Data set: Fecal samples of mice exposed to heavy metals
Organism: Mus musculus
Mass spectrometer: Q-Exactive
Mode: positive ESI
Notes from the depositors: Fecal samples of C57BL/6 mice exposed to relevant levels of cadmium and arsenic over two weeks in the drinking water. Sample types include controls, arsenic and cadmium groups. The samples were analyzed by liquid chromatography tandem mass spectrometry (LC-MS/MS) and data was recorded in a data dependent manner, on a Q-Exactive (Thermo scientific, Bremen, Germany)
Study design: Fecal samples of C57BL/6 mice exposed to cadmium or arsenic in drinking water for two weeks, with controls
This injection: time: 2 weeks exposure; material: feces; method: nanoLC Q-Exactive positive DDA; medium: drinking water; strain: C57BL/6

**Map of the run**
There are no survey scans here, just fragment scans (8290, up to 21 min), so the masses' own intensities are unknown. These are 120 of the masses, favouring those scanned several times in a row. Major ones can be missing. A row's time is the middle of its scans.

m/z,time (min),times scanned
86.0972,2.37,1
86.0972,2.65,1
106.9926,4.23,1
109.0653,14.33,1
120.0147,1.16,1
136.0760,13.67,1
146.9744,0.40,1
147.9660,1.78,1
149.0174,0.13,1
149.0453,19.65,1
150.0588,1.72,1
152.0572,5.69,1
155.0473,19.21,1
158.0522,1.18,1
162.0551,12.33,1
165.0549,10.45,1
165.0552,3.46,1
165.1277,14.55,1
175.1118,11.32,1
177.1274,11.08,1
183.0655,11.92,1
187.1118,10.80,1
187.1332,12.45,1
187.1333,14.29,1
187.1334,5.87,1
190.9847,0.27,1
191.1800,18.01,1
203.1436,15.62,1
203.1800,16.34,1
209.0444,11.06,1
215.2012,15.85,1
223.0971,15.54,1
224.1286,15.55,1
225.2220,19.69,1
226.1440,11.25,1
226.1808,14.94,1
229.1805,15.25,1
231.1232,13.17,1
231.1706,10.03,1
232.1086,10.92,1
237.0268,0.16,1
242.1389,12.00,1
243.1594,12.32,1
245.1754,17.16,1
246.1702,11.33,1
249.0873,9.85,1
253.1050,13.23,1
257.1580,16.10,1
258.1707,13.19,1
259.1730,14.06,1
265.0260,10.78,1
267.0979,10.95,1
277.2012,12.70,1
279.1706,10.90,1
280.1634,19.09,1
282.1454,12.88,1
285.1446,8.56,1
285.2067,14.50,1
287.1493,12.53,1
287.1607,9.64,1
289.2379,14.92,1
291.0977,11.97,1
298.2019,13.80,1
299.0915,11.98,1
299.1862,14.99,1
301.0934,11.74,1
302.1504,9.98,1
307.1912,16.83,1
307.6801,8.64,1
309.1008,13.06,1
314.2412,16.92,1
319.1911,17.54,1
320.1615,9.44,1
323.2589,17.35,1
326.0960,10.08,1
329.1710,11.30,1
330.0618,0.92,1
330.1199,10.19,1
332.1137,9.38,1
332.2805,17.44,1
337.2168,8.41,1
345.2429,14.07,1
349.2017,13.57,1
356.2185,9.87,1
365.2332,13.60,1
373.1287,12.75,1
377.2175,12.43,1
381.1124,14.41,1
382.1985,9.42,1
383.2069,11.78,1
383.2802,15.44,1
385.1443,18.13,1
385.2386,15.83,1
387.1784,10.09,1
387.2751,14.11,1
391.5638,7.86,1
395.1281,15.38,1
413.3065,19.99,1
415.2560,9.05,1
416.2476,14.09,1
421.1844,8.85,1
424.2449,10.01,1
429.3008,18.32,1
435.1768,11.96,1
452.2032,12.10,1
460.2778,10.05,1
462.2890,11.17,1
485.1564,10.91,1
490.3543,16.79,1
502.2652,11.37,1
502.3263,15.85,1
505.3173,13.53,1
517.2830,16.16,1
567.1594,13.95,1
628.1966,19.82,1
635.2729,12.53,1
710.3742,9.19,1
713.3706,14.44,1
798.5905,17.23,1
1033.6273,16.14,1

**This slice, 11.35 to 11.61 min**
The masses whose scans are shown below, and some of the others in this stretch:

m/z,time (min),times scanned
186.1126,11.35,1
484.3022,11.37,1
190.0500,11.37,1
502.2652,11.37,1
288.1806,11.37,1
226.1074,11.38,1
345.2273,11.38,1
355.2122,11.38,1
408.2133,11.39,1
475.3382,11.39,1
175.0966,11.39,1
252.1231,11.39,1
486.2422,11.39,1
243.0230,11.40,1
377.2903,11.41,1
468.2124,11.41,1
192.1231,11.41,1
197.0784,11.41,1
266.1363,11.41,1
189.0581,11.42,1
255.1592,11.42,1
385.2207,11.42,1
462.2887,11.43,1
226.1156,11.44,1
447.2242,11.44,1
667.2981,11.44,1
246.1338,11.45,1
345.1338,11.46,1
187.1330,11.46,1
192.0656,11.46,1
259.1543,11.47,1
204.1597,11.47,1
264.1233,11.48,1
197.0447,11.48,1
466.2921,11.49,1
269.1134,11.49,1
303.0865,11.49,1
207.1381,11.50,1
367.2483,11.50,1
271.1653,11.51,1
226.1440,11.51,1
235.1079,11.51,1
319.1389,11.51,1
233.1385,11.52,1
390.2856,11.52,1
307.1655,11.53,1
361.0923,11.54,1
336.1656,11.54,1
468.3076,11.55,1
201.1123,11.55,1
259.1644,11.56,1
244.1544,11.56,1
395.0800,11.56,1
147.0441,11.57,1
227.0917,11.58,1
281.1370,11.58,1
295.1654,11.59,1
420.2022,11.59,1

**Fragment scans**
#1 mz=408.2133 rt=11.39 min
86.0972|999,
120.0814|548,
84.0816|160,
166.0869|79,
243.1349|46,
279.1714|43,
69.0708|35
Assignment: Fragment formulas: 279.1714 C15H23N2O3+, 243.1349 C11H19N2O4+, 166.0869 C9H12NO2+, 120.0814 C8H10N+, 86.0972 C5H12N+, 84.0816 C5H10N+. Likely formula C20H29N3O6 ([M+H]+, ion C20H30N3O6+). Class: Carboxylic acids and derivatives.
Chance of each structure for C20H29N3O6 [M+H]+:
  CC(C)CC(NC(=O)CCC(N)C(=O)O)C(=O)NC(Cc1ccccc1)C(=O)O (in silico) (0.20)
  CCC(C)C(NC(=O)CCC(N)C(=O)O)C(=O)NC(Cc1ccccc1)C(=O)O (0.12)
  other (0.68)

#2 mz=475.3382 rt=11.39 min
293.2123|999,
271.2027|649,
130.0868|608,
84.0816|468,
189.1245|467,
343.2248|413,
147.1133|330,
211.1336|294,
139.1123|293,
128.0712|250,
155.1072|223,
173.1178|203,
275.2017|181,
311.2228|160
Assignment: Best ion formula, uncertain: C24H47N2O7+.

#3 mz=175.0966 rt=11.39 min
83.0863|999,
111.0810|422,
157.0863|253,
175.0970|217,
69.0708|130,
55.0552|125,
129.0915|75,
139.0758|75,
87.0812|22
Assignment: Assigned ions: 111.0810 C7H11O+, 83.0863 C6H11+. [M+H]+, C8H14O4, O=C(O)CCCCCCC(=O)O, Suberic acid [level 2] Regioisomers cannot be ruled out by MS2. Compound class: Lipids and lipid-like molecules / Fatty Acyls.

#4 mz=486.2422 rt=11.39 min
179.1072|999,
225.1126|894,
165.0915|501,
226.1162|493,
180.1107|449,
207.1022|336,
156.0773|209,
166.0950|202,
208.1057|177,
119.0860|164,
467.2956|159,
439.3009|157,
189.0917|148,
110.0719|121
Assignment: Low-mass fragments fit 156.0773 C6H10N3O2+, 119.0860 C9H11+, 110.0719 C5H8N3+.

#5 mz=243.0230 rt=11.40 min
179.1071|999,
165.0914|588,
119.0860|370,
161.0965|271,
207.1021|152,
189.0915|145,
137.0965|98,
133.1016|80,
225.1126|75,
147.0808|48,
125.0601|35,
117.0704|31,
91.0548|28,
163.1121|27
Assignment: No confident match or formula.

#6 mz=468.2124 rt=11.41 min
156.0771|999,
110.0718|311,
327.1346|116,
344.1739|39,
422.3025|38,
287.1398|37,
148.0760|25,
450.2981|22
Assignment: Low-mass fragments fit 156.0771 C6H10N3O2+, 110.0718 C5H8N3+. Commonly read as 110.0718 (histidine immonium), though other structures fit.

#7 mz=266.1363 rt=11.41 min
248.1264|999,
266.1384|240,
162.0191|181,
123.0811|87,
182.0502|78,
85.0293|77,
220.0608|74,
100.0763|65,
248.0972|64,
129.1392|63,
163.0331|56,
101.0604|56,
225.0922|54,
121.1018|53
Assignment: Best ion formula, uncertain: C12H21NNaO4+. This ion alone may not settle the call.

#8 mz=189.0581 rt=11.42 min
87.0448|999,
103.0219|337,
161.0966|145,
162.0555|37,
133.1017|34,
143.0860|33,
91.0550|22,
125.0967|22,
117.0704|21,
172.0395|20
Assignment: Candidate ion formulas, none certain: C8H13O3S+, score 0.46. Low-mass fragments fit 87.0448 C4H7O2+.

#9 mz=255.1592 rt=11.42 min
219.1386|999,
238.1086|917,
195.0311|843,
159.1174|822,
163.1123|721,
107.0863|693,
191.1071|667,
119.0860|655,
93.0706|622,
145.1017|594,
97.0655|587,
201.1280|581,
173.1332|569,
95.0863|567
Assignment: Best ion formula, uncertain: C14H23O4+.

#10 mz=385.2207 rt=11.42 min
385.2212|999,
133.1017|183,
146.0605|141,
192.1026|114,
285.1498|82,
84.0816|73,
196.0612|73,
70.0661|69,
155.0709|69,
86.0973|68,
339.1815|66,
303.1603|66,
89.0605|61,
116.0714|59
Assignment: Low-mass fragments fit 133.1017 C10H13+, 89.0605 C4H9O2+, 86.0973 C5H12N+, 84.0816 C5H10N+, 70.0661 C4H8N+. Commonly read as 89.0605 (polyethylene glycol unit), 86.0973 (leucine or isoleucine immonium), 84.0816 (lysine or pipecolate immonium), though other structures fit.

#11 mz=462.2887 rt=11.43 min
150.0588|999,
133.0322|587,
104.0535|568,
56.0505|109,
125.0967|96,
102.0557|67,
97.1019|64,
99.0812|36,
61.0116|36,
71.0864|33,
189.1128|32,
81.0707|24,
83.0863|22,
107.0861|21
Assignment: Peaks explained: 150.0588 C5H12NO2S+, 133.0322 C5H9O2S+. Best ion formula, uncertain: C23H44NO6S+.

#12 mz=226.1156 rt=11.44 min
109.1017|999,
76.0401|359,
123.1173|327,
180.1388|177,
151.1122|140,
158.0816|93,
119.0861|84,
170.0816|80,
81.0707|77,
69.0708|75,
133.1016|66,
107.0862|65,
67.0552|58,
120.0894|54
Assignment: Low-mass fragments fit 76.0401 C2H6NO2+, 69.0708 C5H9+, 67.0552 C5H7+.

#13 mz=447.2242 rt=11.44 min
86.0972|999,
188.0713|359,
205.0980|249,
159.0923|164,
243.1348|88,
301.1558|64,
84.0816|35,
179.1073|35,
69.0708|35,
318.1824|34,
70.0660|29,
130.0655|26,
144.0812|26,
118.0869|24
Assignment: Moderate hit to Neogen, C(CC(=O)O)C(NC(=O)C(N)C(C)CC)C(=O)NC(Cc1c[nH]c2ccccc12)C(=O)O; C22H30N4O6 as [M+H]+. The formula is firmer than the structure.

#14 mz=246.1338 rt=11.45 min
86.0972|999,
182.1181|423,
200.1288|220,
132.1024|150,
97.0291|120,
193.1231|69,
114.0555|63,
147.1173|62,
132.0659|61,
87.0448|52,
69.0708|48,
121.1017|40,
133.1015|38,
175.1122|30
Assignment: Level 3: related to the [M+H]+ ion of 2-(3-carboxypropanoylamino)-3-methylpentanoic acid, CCC(C)C(N=C(O)CCC(=O)O)C(=O)O, with +CH2 (+14.0157 Da). Ion C11H20NO5+, neutral C11H19NO5. The formula is firmer than the structure.

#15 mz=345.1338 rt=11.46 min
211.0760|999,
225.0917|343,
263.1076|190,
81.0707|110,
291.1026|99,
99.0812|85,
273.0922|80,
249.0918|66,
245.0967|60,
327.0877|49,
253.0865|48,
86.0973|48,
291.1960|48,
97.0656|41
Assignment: Likely formula C19H20O6 ([M+H]+, ion C19H21O6+).
Chance of each structure for C19H20O6 [M+H]+:
  carpinontriol B, O=C1CCc2ccc(O)c(c2)-c2cc(ccc2O)CC(O)C(O)C1O (0.09)
  O=C1CC(O)Cc2ccc(O)c(c2)-c2cc(ccc2O)CC(O)C1O (0.05)
  Carpinontriol A, O=C1CC(O)C(O)Cc2ccc(O)c(c2)-c2cc(ccc2O)CC1O (0.04)
  other (0.82)

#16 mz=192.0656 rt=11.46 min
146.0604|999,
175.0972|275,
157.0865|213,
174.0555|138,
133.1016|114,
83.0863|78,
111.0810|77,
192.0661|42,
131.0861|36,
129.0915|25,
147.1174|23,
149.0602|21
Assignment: Likely formula C10H9NO3 ([M+H]+, ion C10H10NO3+).
Chance of each structure for C10H9NO3 [M+H]+:
  (2-oxo-2,3-dihydro-1H-indol-3-yl)acetic acid, O=C(O)CC1C(O)=Nc2ccccc21 (0.13)
  other (0.87)

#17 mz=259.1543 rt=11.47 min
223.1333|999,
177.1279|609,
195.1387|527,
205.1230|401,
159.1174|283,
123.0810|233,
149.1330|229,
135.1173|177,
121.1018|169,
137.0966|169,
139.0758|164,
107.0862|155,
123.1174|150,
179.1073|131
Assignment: Likely formula C13H22O5 ([M+H]+, ion C13H23O5+).

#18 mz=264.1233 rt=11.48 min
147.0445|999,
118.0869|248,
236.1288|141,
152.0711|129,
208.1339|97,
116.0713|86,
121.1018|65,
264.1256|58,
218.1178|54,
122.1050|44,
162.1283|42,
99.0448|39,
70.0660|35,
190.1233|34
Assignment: Likely formula C14H17NO4 ([M+H]+, ion C14H18NO4+).

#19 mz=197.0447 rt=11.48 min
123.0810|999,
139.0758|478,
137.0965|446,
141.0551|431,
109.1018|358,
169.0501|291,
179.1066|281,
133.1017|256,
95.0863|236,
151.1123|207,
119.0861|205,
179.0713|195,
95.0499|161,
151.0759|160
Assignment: Assigned ions: 169.0501 C8H9O4+, 141.0551 C7H9O3+, 95.0499 C6H7O+. Best ion formula, uncertain: C9H9O5+. Some main peaks are unassigned, so the spectrum may be mixed.

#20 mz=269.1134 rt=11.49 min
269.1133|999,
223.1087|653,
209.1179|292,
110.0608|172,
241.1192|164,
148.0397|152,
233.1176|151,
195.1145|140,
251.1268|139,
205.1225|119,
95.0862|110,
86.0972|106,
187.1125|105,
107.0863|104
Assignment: Best ion formula, uncertain: C12H17N2O5+.

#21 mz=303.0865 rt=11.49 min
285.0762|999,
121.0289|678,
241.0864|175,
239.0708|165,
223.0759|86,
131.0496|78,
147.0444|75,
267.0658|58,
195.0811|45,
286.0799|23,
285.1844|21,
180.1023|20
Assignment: Likely formula C16H14O6 ([M+H]+, ion C16H15O6+).

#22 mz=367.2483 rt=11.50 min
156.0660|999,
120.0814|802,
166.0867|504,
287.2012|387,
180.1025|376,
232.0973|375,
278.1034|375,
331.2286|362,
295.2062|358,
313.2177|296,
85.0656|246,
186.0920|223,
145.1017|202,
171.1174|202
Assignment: Precursor loses 2 H2O to 331.2286, 3 H2O to 313.2177. Low-mass fragments fit 145.1017 C11H13+, 120.0814 C8H10N+, 85.0656 C5H9O+. Commonly read as 120.0814 (phenylalanine immonium), though other structures fit.

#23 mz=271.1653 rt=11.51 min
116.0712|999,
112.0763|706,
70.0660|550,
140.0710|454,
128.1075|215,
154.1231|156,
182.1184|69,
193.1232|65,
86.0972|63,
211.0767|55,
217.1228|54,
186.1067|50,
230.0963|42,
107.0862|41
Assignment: Fragment formulas: 116.0712 C5H10NO2+, 112.0763 C6H10NO+. Likely formula C13H22N2O4 ([M+H]+, ion C13H23N2O4+). Class: Carboxylic acids and derivatives.

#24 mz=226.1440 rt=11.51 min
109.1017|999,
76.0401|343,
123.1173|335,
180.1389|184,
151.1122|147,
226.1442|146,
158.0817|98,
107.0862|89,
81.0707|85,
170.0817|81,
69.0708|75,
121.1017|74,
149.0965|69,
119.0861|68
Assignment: Ion formula C12H20NO3+; adduct and structure open. Class: Carboxylic acids and derivatives.

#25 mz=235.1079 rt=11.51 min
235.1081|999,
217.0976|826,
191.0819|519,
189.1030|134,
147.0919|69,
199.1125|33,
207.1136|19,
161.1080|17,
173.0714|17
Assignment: Peaks explained: 217.0976 C12H13N2O2+, 191.0819 C10H11N2O2+, 189.1030 C11H13N2O+. Tentatively 4-(2-hydroxyethyl)-6,7-dimethyl-1H-quinoxaline-2,3-dione, Cc1cc2[nH]c(=O)c(=O)n(CCO)c2cc1C (C12H14N2O3, [M+H]+).
Chance of each structure for C12H14N2O3 [M+H]+:
  4-(2-hydroxyethyl)-6,7-dimethyl-1H-quinoxaline-2,3-dione, Cc1cc2[nH]c(=O)c(=O)n(CCO)c2cc1C (0.56)
  other (0.44)

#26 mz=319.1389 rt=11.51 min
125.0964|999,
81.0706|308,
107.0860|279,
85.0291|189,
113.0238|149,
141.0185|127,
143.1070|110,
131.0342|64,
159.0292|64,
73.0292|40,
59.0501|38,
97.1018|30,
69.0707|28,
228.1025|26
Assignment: Peaks explained: 125.0964 C8H13O+, 107.0860 C8H11+, 81.0706 C6H9+. Ion formula C14H23O8+; adduct and structure open.

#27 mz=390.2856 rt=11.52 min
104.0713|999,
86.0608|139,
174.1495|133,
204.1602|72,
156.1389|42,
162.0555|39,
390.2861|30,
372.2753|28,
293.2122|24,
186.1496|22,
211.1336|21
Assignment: Best ion formula, uncertain: C20H40NO6+. A better scan would help confirm this.

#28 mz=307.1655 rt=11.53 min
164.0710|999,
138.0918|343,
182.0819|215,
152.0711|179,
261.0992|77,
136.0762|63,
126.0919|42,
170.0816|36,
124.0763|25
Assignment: Assigned ions: 182.0819 C9H12NO3+, 164.0710 C9H10NO2+, 152.0711 C8H10NO2+, 138.0918 C8H12NO+, 136.0762 C8H10NO+, 126.0919 C7H12NO+. Ion formula C16H23N2O4+; adduct and structure open.

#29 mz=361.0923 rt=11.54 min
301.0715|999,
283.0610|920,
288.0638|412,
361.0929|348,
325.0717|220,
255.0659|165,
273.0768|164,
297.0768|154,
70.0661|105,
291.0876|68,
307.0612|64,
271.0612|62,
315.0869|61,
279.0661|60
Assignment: Precursor loses 2 H2O to 325.0717, C2H4O2 to 301.0715, CH2O2 + H2O to 297.0768. Low-mass fragments fit 70.0661 C4H8N+.

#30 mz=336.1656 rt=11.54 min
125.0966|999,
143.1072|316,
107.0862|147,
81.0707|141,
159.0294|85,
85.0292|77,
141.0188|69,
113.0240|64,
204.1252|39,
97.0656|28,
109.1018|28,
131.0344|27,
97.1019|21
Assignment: Fragments: 143.1072 C8H15O2+, 125.0966 C8H13O+, 107.0862 C8H11+, 81.0707 C6H9+. Likely formula C14H22O8 ([M+NH4]+, ion C14H26NO8+).

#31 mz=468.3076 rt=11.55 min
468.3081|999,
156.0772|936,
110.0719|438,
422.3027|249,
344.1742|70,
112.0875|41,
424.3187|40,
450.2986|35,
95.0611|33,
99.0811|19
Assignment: Assigned ions: 424.3187 C23H42N3O4+, 422.3027 C23H40N3O4+, 156.0772 C6H10N3O2+, 112.0875 C5H10N3+, 110.0719 C5H8N3+, 95.0611 C5H7N2+. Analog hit: *NC(Cc1cnc[nH]1)C(=O)O with * = one 13:1 alkyl chain | [M+H]+ | delta +132.0423 | +C5H8O4. So [M+H]+ of C24H41N3O6. The link is tentative.

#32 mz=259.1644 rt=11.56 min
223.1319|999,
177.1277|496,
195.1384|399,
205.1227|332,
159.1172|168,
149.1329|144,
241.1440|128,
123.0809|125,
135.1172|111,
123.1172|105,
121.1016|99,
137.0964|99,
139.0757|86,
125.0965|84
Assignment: Best ion formula, uncertain: C12H23N2O4+. A better scan would help confirm this. Some main peaks are unassigned, so the spectrum may be mixed.

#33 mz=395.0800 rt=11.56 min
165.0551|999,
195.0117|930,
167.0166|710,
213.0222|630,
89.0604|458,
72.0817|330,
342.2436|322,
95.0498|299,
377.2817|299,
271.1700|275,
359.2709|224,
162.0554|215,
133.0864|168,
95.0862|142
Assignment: Low-mass fragments fit 95.0862 C7H11+, 95.0498 C6H7O+, 89.0604 C4H9O2+, 72.0817 C4H10N+. Commonly read as 89.0604 (polyethylene glycol unit), though other structures fit.

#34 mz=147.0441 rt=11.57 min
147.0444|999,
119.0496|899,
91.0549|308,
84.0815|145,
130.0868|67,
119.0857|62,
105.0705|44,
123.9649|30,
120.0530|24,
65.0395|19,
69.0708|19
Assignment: Precursor loses CO to 119.0496. Low-mass fragments fit 91.0549 C7H7+, 84.0815 C5H10N+. Commonly read as 91.0549 (benzyl or tropylium), 84.0815 (lysine or pipecolate immonium), though other structures fit.

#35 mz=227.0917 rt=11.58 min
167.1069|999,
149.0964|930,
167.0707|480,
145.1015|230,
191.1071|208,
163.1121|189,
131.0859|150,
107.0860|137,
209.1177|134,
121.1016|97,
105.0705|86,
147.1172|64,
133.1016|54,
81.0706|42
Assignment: Peaks explained: 167.0707 C9H11O3+, 149.0964 C10H13O+, 131.0859 C10H11+. Likely formula C11H14O5 ([M+H]+, ion C11H15O5+).

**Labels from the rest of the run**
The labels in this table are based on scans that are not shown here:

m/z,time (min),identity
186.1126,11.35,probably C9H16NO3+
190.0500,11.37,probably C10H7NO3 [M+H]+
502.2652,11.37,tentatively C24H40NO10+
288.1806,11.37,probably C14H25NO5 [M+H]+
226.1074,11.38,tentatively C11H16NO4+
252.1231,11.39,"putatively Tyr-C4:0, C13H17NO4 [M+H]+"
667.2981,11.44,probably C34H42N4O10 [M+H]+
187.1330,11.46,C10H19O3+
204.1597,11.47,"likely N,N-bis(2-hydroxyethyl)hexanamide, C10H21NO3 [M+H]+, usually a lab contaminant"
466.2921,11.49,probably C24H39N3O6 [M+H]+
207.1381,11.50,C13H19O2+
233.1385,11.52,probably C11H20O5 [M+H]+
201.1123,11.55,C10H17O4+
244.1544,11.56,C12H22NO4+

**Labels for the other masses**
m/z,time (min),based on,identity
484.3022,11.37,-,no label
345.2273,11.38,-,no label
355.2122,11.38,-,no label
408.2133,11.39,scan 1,probably C20H29N3O6 [M+H]+
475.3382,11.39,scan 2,tentatively C24H47N2O7+
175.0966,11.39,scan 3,"putatively Suberic acid, C8H14O4 [M+H]+"
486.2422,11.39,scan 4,no label
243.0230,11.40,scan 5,no label
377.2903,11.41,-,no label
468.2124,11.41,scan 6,no label
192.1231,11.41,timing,probably [M+NH4]+ of the molecule that gives 175.0966 (putatively Suberic acid)
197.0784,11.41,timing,probably [M+Na]+ of the molecule that gives 175.0966 (putatively Suberic acid)
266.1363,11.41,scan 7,tentatively C12H21NNaO4+
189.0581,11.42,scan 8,no label
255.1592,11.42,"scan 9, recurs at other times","tentatively C14H23O4+ (perhaps background, or a peak's tail)"
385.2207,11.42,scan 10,no label
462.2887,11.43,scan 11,tentatively C23H44NO6S+
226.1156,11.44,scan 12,no label
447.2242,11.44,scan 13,"tentatively Neogen or an isomer, C22H30N4O6 [M+H]+"
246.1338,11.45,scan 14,probably C11H19NO5 [M+H]+
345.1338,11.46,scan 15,probably C19H20O6 [M+H]+
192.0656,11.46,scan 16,probably C10H9NO3 [M+H]+
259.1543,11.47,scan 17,probably C13H22O5 [M+H]+
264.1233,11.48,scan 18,probably C14H17NO4 [M+H]+
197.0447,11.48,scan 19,tentatively C9H9O5+ (the spectrum may be mixed)
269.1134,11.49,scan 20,tentatively C12H17N2O5+
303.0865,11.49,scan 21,probably C16H14O6 [M+H]+
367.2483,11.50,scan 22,no label
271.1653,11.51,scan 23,probably C13H22N2O4 [M+H]+
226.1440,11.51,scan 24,C12H20NO3+
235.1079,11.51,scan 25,"tentatively 4-(2-hydroxyethyl)-6,7-dimethyl-1H-quinoxaline-2,3-dione, C12H14N2O3 [M+H]+"
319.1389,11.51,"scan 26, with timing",probably [M+H]+ of the molecule that gives 336.1656 (C14H22O8)
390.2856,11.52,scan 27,tentatively C20H40NO6+
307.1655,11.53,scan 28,C16H23N2O4+
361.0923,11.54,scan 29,no label
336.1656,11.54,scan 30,probably C14H22O8 [M+NH4]+
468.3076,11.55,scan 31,probably C24H41N3O6 [M+H]+
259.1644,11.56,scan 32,tentatively C12H23N2O4+ (the spectrum may be mixed)
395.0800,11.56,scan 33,no label
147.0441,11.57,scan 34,no label
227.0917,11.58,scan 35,probably C11H14O5 [M+H]+
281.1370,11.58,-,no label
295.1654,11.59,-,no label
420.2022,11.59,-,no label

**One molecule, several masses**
- At 11.39 min, 3 masses probably come from one molecule, putatively Suberic acid (C8H14O4): 175.0966 [M+H]+, 197.0784 [M+Na]+ and 192.1231 [M+NH4]+.
- At 11.54 min, 2 masses probably come from one molecule, C14H22O8: 336.1656 [M+NH4]+ and 319.1389 [M+H]+.